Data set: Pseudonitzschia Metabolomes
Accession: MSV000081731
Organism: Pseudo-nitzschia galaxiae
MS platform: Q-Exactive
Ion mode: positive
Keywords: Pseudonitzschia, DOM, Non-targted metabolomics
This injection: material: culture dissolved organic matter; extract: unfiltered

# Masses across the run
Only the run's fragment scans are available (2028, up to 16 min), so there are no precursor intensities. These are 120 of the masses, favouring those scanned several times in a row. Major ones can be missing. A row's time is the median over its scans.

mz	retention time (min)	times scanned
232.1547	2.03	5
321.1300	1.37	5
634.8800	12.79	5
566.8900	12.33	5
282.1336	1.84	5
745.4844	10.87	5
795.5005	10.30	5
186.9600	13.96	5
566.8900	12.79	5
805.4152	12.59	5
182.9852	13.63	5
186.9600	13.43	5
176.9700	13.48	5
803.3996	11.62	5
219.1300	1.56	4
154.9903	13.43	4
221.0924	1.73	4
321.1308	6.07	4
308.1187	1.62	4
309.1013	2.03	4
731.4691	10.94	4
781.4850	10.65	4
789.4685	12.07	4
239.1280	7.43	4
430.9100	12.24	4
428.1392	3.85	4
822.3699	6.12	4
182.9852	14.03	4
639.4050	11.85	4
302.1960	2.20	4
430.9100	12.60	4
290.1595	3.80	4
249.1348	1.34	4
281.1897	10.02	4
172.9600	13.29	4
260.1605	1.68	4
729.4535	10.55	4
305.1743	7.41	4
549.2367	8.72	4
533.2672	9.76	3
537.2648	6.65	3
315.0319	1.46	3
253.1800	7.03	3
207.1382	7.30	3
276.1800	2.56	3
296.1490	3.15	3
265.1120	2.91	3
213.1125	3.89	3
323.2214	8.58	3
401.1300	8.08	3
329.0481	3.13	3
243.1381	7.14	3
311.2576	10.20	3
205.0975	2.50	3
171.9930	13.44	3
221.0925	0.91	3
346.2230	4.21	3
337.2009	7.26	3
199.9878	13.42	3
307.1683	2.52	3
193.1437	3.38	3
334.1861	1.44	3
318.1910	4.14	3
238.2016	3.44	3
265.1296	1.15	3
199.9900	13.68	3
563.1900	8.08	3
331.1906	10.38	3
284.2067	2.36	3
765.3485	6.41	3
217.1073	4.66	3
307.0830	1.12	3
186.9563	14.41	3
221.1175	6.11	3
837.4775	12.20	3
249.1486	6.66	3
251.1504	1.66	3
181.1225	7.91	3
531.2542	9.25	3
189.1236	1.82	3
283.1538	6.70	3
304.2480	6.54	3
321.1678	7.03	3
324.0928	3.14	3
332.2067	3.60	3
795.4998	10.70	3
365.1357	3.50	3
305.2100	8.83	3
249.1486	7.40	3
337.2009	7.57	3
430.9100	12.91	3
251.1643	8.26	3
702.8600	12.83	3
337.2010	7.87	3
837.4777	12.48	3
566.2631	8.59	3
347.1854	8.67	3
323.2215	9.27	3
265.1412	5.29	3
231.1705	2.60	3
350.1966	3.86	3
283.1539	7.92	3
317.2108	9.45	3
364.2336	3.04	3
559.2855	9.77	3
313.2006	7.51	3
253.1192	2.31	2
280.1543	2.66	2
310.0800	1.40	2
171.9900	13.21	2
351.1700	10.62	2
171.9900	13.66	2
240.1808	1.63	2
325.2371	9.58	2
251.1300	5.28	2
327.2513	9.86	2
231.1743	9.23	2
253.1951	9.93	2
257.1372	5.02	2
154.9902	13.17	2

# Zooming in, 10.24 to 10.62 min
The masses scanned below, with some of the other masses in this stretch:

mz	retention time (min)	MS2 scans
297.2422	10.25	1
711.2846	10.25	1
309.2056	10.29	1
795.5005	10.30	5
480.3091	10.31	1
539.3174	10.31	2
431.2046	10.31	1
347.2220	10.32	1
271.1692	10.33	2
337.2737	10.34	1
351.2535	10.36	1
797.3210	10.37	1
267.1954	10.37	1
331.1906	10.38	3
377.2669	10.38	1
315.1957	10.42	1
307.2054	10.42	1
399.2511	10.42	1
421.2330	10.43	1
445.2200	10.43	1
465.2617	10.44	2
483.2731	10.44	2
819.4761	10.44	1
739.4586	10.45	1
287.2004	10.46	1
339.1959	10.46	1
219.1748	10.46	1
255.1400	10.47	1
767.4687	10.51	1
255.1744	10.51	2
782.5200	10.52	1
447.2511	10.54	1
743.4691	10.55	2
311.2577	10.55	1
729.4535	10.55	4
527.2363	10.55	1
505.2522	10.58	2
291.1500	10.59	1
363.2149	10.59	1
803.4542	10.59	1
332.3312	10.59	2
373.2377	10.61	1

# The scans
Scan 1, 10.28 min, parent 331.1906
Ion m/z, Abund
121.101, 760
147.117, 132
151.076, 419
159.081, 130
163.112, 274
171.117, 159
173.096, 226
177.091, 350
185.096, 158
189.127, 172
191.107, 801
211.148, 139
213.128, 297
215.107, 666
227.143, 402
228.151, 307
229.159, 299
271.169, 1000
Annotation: Composition C20H27O4+; not identified further.
Annotated peaks:
271.169 C18H23O2+ (loss of C2H4O2)
229.159 C16H21O+
228.151 C16H20O+•
227.143 C16H19O+
215.107 C14H15O2+
213.128 C15H17O+
211.148 C16H19+
191.107 C12H15O2+
189.127 C13H17O+
185.096 C13H13O+
177.091 C11H13O2+
173.096 C12H13O+
171.117 C13H15+
163.112 C11H15O+
159.081 C11H11O+
151.076 C9H11O2+
147.117 C11H15+
121.101 C9H13+

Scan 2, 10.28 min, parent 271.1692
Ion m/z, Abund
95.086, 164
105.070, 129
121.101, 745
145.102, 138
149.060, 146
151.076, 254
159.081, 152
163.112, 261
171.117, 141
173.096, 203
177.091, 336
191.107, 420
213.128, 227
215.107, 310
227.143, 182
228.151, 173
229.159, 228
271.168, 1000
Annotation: Composition C18H23O2+; not identified further.
Annotated peaks:
271.168 C18H23O2+ (precursor)
229.159 C16H21O+ (loss of C2H2O)
228.151 C16H20O+•
227.143 C16H19O+ (loss of C2H4O)
215.107 C14H15O2+ (loss of C4H8)
213.128 C15H17O+ (loss of C3H6O)
191.107 C12H15O2+ (loss of C6H8)
177.091 C11H13O2+ (loss of C7H10)
173.096 C12H13O+ (loss of C6H10O)
171.117 C13H15+
163.112 C11H15O+
159.081 C11H11O+
151.076 C9H11O2+
149.060 C9H9O2+
145.102 C11H13+
121.101 C9H13+
105.070 C8H9+
95.086 C7H11+

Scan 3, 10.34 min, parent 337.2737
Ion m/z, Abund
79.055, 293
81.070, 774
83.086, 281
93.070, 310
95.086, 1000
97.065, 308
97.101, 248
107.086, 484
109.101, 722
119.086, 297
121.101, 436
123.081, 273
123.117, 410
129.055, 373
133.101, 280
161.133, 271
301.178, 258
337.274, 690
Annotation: Composition C21H37O3+; not identified further.
Annotated peaks:
337.274 C21H37O3+ (precursor)
161.133 C12H17+
133.101 C10H13+
129.055 C6H9O3+
123.117 C9H15+
123.081 C8H11O+
121.101 C9H13+
119.086 C9H11+
109.101 C8H13+
107.086 C8H11+
97.101 C7H13+
97.065 C6H9O+
95.086 C7H11+
93.070 C7H9+
83.086 C6H11+
81.070 C6H9+
79.055 C6H7+

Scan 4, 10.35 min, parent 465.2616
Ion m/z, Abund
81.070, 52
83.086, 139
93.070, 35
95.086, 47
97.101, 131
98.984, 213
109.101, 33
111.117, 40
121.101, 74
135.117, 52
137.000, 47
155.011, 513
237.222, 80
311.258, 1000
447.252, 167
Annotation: Best ion formula, uncertain: C22H42O8P+.
Annotated peaks:
447.252 C22H40O7P+ (loss of H2O)
311.258 C19H35O3+
237.222 C16H29O+
155.011 C3H8O5P+
137.000 C3H6O4P+
135.117 C10H15+
121.101 C9H13+
111.117 C8H15+
98.984 H4O4P+
97.101 C7H13+
95.086 C7H11+
83.086 C6H11+
81.070 C6H9+

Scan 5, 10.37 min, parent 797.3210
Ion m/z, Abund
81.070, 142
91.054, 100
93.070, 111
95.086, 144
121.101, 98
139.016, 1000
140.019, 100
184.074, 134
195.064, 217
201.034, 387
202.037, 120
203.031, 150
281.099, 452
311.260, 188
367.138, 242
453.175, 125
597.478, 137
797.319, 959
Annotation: Likely formula C36H54O18 ([M+Na]+, ion C36H54NaO18+). Class: Carboxylic acids and derivatives. A better scan would help confirm this.
Annotated peaks:
797.319 C36H54NaO18+ (precursor)
367.138 C16H24NaO8+
311.260 C19H35O3+
281.099 C12H18NaO6+
195.064 C8H12NaO4+
121.101 C9H13+
95.086 C7H11+
93.070 C7H9+
91.054 C7H7+
81.070 C6H9+
Possible structures for C36H54O18 [M+Na]+ (probability):
CC1CC(=O)OC(C)CC(=O)OC(C)CC(=O)OC(C)CC(=O)OC(C)CC(=O)OC(C)CC(=O)OC(C)CC(=O)OC(C)CC(=O)OC(C)CC(=O)O1 (in silico) 14%
not listed 86%

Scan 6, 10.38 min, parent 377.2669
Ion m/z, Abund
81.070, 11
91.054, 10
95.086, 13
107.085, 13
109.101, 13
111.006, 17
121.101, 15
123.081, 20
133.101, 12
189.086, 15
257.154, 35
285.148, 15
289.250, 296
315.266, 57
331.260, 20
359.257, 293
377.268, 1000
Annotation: Likely formula C21H38O4 ([M+Na]+, ion C21H38NaO4+).
Annotated peaks:
377.268 C21H38NaO4+ (precursor)
359.257 C21H36NaO3+ (loss of H2O)
331.260 C20H36NaO2+ (loss of CH2O2)
315.266 C20H36NaO+ (loss of CH2O3)
289.250 C18H34NaO+ (loss of C3H4O3)
133.101 C10H13+
123.081 C8H11O+
121.101 C9H13+
111.006 C3H4NaO3+
109.101 C8H13+
107.085 C8H11+
95.086 C7H11+
Possible structures for C21H38O4 [M+Na]+ (probability):
Rioprostil, CCCCC(C)(O)CC=CC1C(O)CC(=O)C1CCCCCCCO 12%
CCCCC(CC)CC(C)=CC1(CC)CC(CC)C(CC(=O)O)OO1 6%
not listed 82%

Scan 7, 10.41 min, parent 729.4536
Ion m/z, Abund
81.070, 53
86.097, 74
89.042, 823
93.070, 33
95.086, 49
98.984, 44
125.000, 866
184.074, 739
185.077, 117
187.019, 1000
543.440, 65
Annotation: Fragments with one fitting formula: 86.097 C5H12N+, 81.070 C6H9+. No confident formula. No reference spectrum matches.

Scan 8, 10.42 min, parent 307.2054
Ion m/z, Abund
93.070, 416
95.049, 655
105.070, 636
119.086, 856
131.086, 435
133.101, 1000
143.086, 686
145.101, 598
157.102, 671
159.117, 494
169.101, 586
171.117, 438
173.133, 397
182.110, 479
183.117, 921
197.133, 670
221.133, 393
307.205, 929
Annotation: Best ion formula, uncertain: C22H27O+.
Annotated peaks:
307.205 C22H27O+ (precursor)
221.133 C17H17+ (loss of C5H10O)
197.133 C15H17+
183.117 C14H15+
182.110 C14H14+•
173.133 C13H17+
171.117 C13H15+
169.101 C13H13+
159.117 C12H15+
157.102 C12H13+
145.101 C11H13+
143.086 C11H11+
133.101 C10H13+
131.086 C10H11+
119.086 C9H11+
105.070 C8H9+
95.049 C6H7O+
93.070 C7H9+

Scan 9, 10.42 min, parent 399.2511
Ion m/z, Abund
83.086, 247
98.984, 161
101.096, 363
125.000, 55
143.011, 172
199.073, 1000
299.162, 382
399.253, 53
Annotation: C18H39O7P, seen as [M+H]+. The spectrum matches Tri(butoxyethyl)phosphate, CCCCOCCOP(=O)(OCCOCCCC)OCCOCCCC (MSI level 2). Compound class: Organic acids and derivatives / Organic phosphoric acids and derivatives.
Annotated peaks:
399.253 C18H40O7P+ (precursor)
299.162 C12H28O6P+ (piece *OP(=O)(OCCOCCCC)OCCOCCCC)
199.073 C6H16O5P+
143.011 C2H8O5P+
125.000 C2H6O4P+
101.096 C6H13O+ (piece *CCOCCCC)
98.984 H4O4P+
83.086 C6H11+

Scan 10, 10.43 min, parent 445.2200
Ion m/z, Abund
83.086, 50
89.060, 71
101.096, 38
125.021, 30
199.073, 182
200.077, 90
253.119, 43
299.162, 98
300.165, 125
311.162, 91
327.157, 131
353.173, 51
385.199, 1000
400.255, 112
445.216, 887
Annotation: Precursor loses C2H4O2 to 385.199. Fragments with one fitting formula: 89.060 C4H9O2+. Tentative formulas, best first: C23H34NaO7+, score 0.19. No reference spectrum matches.

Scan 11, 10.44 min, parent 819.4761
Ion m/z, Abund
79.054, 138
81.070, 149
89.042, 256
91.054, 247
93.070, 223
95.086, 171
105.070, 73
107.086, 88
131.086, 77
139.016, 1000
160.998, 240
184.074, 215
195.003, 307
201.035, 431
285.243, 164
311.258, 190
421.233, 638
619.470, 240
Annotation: Appears at about the same time as scan 9, and the two masses fit one molecule, C18H39O7P, as [M+H]+ there and [2M+Na]+ here. Likely Tri(butoxyethyl)phosphate, CCCCOCCOP(=O)(OCCOCCCC)OCCOCCCC (C18H39O7P, [2M+Na]+). Another ion of the same compound would help confirm this.
Annotated peaks:
421.233 C18H39NaO7P+
311.258 C19H35O3+
285.243 C17H33O3+
195.003 C3H9NaO6P+
131.086 C10H11+
107.086 C8H11+
105.070 C8H9+
95.086 C7H11+
93.070 C7H9+
91.054 C7H7+
81.070 C6H9+
79.054 C6H7+

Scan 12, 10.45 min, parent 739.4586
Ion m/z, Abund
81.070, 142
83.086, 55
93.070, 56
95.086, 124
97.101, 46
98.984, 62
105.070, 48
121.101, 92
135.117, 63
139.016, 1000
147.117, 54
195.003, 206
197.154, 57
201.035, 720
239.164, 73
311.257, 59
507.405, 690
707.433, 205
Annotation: Precursor loses CH4O to 707.433. Fragments with one fitting formula: 147.117 C11H15+, 135.117 C10H15+, 121.101 C9H13+, 95.086 C7H11+, 93.070 C7H9+, 83.086 C6H11+, 81.070 C6H9+. No confident formula. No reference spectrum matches.

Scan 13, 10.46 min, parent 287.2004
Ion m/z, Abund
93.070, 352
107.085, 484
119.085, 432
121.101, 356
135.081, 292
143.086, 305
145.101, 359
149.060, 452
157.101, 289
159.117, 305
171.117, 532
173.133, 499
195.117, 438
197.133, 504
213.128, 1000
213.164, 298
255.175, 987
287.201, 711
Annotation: Composition C19H27O2+; not identified further.
Annotated peaks:
287.201 C19H27O2+ (precursor)
255.175 C18H23O+ (loss of CH4O)
213.164 C16H21+ (loss of C3H6O2)
213.128 C15H17O+ (loss of C4H10O)
197.133 C15H17+ (loss of C4H10O2)
173.133 C13H17+
171.117 C13H15+
159.117 C12H15+
157.101 C12H13+
149.060 C9H9O2+
145.101 C11H13+
143.086 C11H11+
135.081 C9H11O+
121.101 C9H13+
119.085 C9H11+
107.085 C8H11+
93.070 C7H9+

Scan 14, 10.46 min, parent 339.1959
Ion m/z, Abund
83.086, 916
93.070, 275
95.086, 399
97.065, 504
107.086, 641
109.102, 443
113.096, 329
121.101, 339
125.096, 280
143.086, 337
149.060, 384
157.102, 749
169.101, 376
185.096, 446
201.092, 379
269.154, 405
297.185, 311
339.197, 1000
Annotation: Best ion formula, uncertain: C22H27O3+.
Annotated peaks:
339.197 C22H27O3+ (precursor)
297.185 C20H25O2+ (loss of C2H2O)
269.154 C18H21O2+ (loss of C4H6O)
185.096 C13H13O+
169.101 C13H13+
157.102 C12H13+
149.060 C9H9O2+
143.086 C11H11+
125.096 C8H13O+
121.101 C9H13+
113.096 C7H13O+
109.102 C8H13+
107.086 C8H11+
97.065 C6H9O+
95.086 C7H11+
93.070 C7H9+
83.086 C6H11+

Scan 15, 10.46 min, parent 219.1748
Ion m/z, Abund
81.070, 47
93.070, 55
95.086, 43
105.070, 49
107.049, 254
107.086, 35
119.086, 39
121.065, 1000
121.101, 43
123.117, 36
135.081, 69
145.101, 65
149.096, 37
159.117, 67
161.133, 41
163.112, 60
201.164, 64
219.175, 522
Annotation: Composition C15H23O+; not identified further.
Annotated peaks:
219.175 C15H23O+ (precursor)
201.164 C15H21+ (loss of H2O)
163.112 C11H15O+ (loss of C4H8)
161.133 C12H17+ (loss of C3H6O)
159.117 C12H15+ (loss of C3H8O)
145.101 C11H13+ (loss of C4H10O)
135.081 C9H11O+ (loss of C6H12)
121.101 C9H13+ (loss of C6H10O)
121.065 C8H9O+ (loss of C7H14)
107.049 C7H7O+
105.070 C8H9+
95.086 C7H11+
93.070 C7H9+
81.070 C6H9+

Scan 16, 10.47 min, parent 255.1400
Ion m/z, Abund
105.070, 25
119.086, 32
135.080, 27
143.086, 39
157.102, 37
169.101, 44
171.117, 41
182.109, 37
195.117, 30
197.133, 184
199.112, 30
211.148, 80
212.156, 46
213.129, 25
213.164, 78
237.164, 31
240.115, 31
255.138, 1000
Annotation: Precursor loses C2H2O to 213.129. Fragments with one fitting formula: 171.117 C13H15+, 169.101 C13H13+, 157.102 C12H13+, 143.086 C11H11+, 135.080 C9H11O+, 119.086 C9H11+, 105.070 C8H9+. No confident formula. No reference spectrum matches.

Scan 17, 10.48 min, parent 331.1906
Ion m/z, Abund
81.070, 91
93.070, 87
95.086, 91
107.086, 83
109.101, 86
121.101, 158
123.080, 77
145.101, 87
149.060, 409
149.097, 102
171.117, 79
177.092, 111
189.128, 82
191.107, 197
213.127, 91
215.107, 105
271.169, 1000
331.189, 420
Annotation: Composition C20H27O4+; not identified further.
Annotated peaks:
331.189 C20H27O4+ (precursor)
271.169 C18H23O2+ (loss of C2H4O2)
215.107 C14H15O2+
213.127 C15H17O+
191.107 C12H15O2+
189.128 C13H17O+
177.092 C11H13O2+
171.117 C13H15+
149.097 C10H13O+
149.060 C9H9O2+
145.101 C11H13+
123.080 C8H11O+
121.101 C9H13+
109.101 C8H13+
107.086 C8H11+
95.086 C7H11+
93.070 C7H9+
81.070 C6H9+

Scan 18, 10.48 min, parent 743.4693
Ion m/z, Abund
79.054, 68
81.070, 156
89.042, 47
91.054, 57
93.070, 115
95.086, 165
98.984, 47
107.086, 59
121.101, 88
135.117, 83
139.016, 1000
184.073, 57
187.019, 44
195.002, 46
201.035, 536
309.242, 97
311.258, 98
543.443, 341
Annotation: Fragments with one fitting formula: 135.117 C10H15+, 121.101 C9H13+, 107.086 C8H11+, 95.086 C7H11+, 93.070 C7H9+, 91.054 C7H7+, 81.070 C6H9+, 79.054 C6H7+. No confident formula. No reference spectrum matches.

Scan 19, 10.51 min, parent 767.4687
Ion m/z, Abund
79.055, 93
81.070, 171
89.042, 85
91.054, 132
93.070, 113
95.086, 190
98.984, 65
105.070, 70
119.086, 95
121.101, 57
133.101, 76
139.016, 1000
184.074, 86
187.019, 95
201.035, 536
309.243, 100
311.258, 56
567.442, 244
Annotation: Fragments with one fitting formula: 133.101 C10H13+, 121.101 C9H13+, 119.086 C9H11+, 105.070 C8H9+, 95.086 C7H11+, 93.070 C7H9+, 91.054 C7H7+, 81.070 C6H9+, 79.055 C6H7+. No confident formula. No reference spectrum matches.

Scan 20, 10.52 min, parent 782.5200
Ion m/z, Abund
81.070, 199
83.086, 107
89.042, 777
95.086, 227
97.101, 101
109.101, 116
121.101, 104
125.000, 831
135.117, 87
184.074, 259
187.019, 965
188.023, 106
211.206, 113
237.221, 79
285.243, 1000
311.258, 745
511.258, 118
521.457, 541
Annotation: Fragments with one fitting formula: 135.117 C10H15+, 121.101 C9H13+, 109.101 C8H13+, 97.101 C7H13+, 95.086 C7H11+, 83.086 C6H11+, 81.070 C6H9+. No confident formula. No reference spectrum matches.

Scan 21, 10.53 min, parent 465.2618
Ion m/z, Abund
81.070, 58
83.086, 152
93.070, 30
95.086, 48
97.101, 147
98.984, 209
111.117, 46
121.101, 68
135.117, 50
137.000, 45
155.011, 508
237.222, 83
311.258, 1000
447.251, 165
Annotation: Best ion formula, uncertain: C22H42O8P+.
Annotated peaks:
447.251 C22H40O7P+ (loss of H2O)
311.258 C19H35O3+
237.222 C16H29O+
155.011 C3H8O5P+
137.000 C3H6O4P+
135.117 C10H15+
121.101 C9H13+
111.117 C8H15+
98.984 H4O4P+
97.101 C7H13+
95.086 C7H11+
83.086 C6H11+
81.070 C6H9+

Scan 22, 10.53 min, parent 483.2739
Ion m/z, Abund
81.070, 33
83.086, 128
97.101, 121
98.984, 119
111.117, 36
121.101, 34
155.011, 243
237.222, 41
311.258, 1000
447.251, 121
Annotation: Likely formula C22H43O9P ([M+H]+, ion C22H44O9P+). Class: Glycerophospholipids.
Annotated peaks:
447.251 C22H40O7P+ (loss of 2 H2O)
311.258 C19H35O3+
237.222 C16H29O+
155.011 C3H8O5P+
98.984 H4O4P+
97.101 C7H13+
83.086 C6H11+

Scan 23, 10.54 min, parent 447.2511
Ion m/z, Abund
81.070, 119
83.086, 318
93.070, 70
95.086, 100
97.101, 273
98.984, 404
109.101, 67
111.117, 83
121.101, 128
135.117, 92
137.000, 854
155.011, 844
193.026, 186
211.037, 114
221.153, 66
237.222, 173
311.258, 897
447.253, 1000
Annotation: Best ion formula, uncertain: C22H40O7P+. Class: Glycerophospholipids.
Annotated peaks:
447.253 C22H40O7P+ (precursor)
311.258 C19H35O3+
237.222 C16H29O+
221.153 C14H21O2+
211.037 C6H12O6P+
193.026 C6H10O5P+
155.011 C3H8O5P+
137.000 C3H6O4P+
135.117 C10H15+
121.101 C9H13+
111.117 C8H15+
109.101 C8H13+
98.984 H4O4P+
97.101 C7H13+
95.086 C7H11+
93.070 C7H9+
83.086 C6H11+
81.070 C6H9+

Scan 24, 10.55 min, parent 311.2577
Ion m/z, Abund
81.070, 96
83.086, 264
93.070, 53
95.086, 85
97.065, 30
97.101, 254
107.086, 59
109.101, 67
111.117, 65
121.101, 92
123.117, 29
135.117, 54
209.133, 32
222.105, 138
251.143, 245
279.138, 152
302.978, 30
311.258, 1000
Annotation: Best ion formula, uncertain: C19H35O3+.
Annotated peaks:
311.258 C19H35O3+ (precursor)
135.117 C10H15+
123.117 C9H15+
121.101 C9H13+
111.117 C8H15+
109.101 C8H13+
107.086 C8H11+
97.101 C7H13+
97.065 C6H9O+
95.086 C7H11+
93.070 C7H9+
83.086 C6H11+
81.070 C6H9+

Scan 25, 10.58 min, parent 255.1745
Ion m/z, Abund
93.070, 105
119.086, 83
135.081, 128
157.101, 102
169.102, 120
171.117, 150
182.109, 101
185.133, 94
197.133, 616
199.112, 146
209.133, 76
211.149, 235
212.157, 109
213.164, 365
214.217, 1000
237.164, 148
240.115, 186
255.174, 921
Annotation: Composition C18H23O+; not identified further.
Annotated peaks:
255.174 C18H23O+ (precursor)
237.164 C18H21+ (loss of H2O)
213.164 C16H21+ (loss of C2H2O)
212.157 C16H20+•
211.149 C16H19+ (loss of C2H4O)
209.133 C16H17+ (loss of C2H6O)
199.112 C14H15O+ (loss of C4H8)
197.133 C15H17+ (loss of C3H6O)
185.133 C14H17+ (loss of C4H6O)
182.109 C14H14+•
171.117 C13H15+ (loss of C5H8O)
169.102 C13H13+ (loss of C5H10O)
157.101 C12H13+ (loss of C6H10O)
135.081 C9H11O+
119.086 C9H11+
93.070 C7H9+

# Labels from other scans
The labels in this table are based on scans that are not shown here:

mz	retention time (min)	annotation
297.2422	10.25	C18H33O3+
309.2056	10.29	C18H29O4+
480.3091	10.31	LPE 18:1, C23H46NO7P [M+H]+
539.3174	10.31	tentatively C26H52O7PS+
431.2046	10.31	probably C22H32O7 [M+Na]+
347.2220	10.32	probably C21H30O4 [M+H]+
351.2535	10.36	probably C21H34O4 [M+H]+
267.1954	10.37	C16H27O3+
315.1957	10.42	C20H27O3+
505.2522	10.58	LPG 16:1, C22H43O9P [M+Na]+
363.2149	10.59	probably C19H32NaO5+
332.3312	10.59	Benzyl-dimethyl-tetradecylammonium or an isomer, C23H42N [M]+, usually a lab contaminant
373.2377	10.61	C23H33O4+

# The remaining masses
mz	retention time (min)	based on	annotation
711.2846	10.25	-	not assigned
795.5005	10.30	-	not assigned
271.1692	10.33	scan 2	C18H23O2+
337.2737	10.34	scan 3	C21H37O3+
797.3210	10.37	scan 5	probably C36H54O18 [M+Na]+
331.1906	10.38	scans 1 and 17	C20H27O4+
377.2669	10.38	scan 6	probably C21H38O4 [M+Na]+
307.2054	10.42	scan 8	tentatively C22H27O+
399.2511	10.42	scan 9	putatively Tri(butoxyethyl)phosphate, C18H39O7P [M+H]+, usually a lab contaminant
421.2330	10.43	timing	probably [M+Na]+ of the molecule that gives 399.2511 (putatively Tri(butoxyethyl)phosphate), usually a lab contaminant
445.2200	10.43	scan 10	not assigned
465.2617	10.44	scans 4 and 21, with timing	probably [M+H-H2O]+ of the molecule that gives 483.2731 (C22H43O9P)
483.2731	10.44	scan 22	probably C22H43O9P [M+H]+
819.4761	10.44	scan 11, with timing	probably [2M+Na]+ of the molecule that gives 399.2511 (putatively Tri(butoxyethyl)phosphate), usually a lab contaminant
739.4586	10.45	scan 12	not assigned
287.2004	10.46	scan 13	C19H27O2+
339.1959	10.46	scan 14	tentatively C22H27O3+
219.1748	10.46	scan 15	C15H23O+
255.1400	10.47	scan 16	not assigned
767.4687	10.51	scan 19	not assigned
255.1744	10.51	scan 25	C18H23O+
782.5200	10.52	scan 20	not assigned
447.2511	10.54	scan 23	tentatively C22H40O7P+
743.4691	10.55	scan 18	not assigned
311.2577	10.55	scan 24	tentatively C19H35O3+
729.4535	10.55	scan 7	not assigned
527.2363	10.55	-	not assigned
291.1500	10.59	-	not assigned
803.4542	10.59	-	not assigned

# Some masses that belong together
- At 10.42 min, 3 masses probably come from one molecule, putatively Tri(butoxyethyl)phosphate (C18H39O7P), usually a lab contaminant: 399.2511 [M+H]+, 421.2330 [M+Na]+ and 819.4761 [2M+Na]+.
- At 10.44 min, 2 masses probably come from one molecule, C22H43O9P: 483.2731 [M+H]+ and 465.2617 [M+H-H2O]+.